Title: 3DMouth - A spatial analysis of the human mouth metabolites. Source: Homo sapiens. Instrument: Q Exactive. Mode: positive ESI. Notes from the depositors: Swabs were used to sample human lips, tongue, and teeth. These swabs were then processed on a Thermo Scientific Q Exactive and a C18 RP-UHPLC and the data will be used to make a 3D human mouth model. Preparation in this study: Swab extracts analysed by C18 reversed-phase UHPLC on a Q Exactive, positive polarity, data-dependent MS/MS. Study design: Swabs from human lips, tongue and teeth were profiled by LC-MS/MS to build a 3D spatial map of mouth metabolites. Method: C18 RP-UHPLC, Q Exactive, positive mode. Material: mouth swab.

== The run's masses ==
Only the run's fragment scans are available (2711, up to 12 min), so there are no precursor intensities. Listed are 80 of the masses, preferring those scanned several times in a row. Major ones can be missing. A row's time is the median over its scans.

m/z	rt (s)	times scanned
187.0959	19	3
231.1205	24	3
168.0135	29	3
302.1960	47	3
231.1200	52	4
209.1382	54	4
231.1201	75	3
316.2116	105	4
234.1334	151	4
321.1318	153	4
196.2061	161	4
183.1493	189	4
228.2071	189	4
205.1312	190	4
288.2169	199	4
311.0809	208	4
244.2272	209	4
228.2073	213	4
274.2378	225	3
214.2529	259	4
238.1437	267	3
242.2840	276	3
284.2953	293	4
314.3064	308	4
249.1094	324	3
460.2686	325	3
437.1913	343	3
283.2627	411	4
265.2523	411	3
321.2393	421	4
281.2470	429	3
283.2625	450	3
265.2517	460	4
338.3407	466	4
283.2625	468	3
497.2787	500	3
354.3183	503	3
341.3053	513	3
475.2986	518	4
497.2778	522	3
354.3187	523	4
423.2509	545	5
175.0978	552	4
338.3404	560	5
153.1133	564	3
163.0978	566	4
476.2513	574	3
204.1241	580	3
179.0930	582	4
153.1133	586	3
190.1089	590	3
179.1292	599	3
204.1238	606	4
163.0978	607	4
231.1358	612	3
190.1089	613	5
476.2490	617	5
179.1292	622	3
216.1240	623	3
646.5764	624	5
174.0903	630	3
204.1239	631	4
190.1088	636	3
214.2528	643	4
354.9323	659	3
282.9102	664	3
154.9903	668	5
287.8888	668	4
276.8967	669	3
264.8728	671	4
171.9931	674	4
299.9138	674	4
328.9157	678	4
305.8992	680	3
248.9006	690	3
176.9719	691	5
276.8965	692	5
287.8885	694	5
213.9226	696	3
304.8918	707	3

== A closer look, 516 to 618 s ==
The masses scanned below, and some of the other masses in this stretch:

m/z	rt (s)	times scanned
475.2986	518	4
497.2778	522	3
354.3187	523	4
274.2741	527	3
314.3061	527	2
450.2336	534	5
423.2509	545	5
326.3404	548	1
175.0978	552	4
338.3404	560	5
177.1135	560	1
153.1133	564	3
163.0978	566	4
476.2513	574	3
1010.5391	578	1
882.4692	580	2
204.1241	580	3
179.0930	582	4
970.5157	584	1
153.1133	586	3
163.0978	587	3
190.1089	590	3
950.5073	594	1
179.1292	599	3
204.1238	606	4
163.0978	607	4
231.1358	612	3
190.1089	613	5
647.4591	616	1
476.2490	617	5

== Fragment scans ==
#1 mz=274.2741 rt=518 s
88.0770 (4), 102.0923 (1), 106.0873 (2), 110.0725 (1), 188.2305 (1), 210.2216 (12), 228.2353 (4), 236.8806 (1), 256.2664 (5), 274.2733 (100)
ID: Ion formula C16H36NO2+; adduct and structure open. This scan alone may not settle the call. Confidence 0.94.
Fragment ions: 274.2733 C16H36NO2+ precursor; 256.2664 C16H34NO+ (loss of H2O); 228.2353 C14H30NO+ (loss of C2H6O); 210.2216 C14H28N+

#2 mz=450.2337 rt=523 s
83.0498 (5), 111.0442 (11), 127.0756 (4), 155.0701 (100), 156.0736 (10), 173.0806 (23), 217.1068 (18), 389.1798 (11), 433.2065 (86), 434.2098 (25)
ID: Likely 1,4,7,14,17,20-hexaoxacyclohexacosane-8,13,21,26-tetrone, O=C1CCCCC(=O)OCCOCCOC(=O)CCCCC(=O)OCCOCCO1 (C20H32O10, [M+NH4]+). Confidence 0.74. Class: Carboxylic acids and derivatives.
Fragment ions: 433.2065 C20H33O10+ (loss of NH3); 389.1798 C18H29O9+ (loss of C2H7NO); 217.1068 C10H17O5+; 173.0806 C8H13O4+; 155.0701 C8H11O3+; 127.0756 C7H11O2+; 111.0442 C6H7O2+; 83.0498 C5H7O+
Possible structures for C20H32O10 [M+NH4]+ (probability): 1,4,7,14,17,20-hexaoxacyclohexacosane-8,13,21,26-tetrone, O=C1CCCCC(=O)OCCOCCOC(=O)CCCCC(=O)OCCOCCO1: 0.74; none of these: 0.26

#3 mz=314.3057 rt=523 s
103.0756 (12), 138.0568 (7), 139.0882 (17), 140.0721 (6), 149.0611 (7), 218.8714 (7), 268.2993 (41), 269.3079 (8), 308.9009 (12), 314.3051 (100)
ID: Ion formula probably C19H40NO2+. The call may need more than this one scan. Confidence 0.68.
Fragment ions: 314.3051 C19H40NO2+ precursor; 268.2993 C18H38N+ (loss of CH2O2); 103.0756 C5H11O2+
Possible structures for C19H39NO2 [M+H]+ (probability): CCCCCCCCCCCC(NCCCCCC)C(=O)O (in silico): 0.10; none of these: 0.90

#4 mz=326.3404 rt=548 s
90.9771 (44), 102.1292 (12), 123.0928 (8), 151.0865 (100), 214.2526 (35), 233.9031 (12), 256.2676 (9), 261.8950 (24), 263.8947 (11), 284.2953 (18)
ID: Ion formula probably C21H44NO+.

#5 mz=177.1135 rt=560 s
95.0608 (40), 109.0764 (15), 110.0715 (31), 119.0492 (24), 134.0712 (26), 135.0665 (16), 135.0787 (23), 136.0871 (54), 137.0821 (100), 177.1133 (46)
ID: Ion formula probably C8H17O4+. Possibly formed in the source.

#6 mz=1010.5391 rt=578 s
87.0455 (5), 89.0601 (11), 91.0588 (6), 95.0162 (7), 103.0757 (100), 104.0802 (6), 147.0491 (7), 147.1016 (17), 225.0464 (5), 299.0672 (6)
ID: Ion formula probably C44H84NO24+. Confidence 0.51.
Fragment ions: 147.1016 C7H15O3+; 103.0757 C5H11O2+; 89.0601 C4H9O2+; 87.0455 C4H7O2+

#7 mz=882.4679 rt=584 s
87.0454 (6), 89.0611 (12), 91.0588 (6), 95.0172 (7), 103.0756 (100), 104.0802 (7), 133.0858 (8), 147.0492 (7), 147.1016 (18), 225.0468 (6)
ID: By mass alone: 89.0611 C4H9O2+, 87.0454 C4H7O2+.

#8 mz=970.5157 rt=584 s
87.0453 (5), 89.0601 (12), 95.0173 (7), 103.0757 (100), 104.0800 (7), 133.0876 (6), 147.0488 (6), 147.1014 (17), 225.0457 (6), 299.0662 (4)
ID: By mass alone: 89.0601 C4H9O2+, 87.0453 C4H7O2+.

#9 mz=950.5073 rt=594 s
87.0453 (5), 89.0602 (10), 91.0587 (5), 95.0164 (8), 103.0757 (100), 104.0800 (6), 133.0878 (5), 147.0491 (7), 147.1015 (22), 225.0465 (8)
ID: By mass alone: 89.0602 C4H9O2+, 87.0453 C4H7O2+.

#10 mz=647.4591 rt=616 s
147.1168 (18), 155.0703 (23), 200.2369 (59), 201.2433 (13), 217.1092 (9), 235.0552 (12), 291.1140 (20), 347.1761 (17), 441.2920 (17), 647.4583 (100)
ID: Ion formula probably C42H64O3P+. This scan alone may not settle the call.

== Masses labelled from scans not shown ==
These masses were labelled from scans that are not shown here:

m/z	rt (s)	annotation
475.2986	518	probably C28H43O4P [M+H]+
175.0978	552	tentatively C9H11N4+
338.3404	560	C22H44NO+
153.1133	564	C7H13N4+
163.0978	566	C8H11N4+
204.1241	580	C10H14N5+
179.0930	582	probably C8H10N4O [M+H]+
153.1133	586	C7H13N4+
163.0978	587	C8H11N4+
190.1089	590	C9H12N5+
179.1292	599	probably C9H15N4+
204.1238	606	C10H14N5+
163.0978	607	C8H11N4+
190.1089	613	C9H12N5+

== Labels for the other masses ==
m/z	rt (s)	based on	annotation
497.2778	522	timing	probably [M+Na]+ of the molecule that gives 475.2986 (C28H43O4P)
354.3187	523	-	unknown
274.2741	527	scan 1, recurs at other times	probably C16H36NO2+ (perhaps background, or a peak's tail)
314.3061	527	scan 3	tentatively C19H40NO2+
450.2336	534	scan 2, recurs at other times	likely 1,4,7,14,17,20-hexaoxacyclohexacosane-8,13,21,26-tetrone, C20H32O10 [M+NH4]+, usually a lab contaminant (perhaps background, or a peak's tail)
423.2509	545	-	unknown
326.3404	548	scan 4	tentatively C21H44NO+
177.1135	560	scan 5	tentatively C8H17O4+
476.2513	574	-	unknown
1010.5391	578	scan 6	tentatively C44H84NO24+
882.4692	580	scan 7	unknown
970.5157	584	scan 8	unknown
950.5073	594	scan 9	unknown
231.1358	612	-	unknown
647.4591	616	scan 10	tentatively C42H64O3P+
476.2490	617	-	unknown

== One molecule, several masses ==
- At 518 s, 2 masses probably come from one molecule, C28H43O4P: 475.2986 [M+H]+ and 497.2778 [M+Na]+.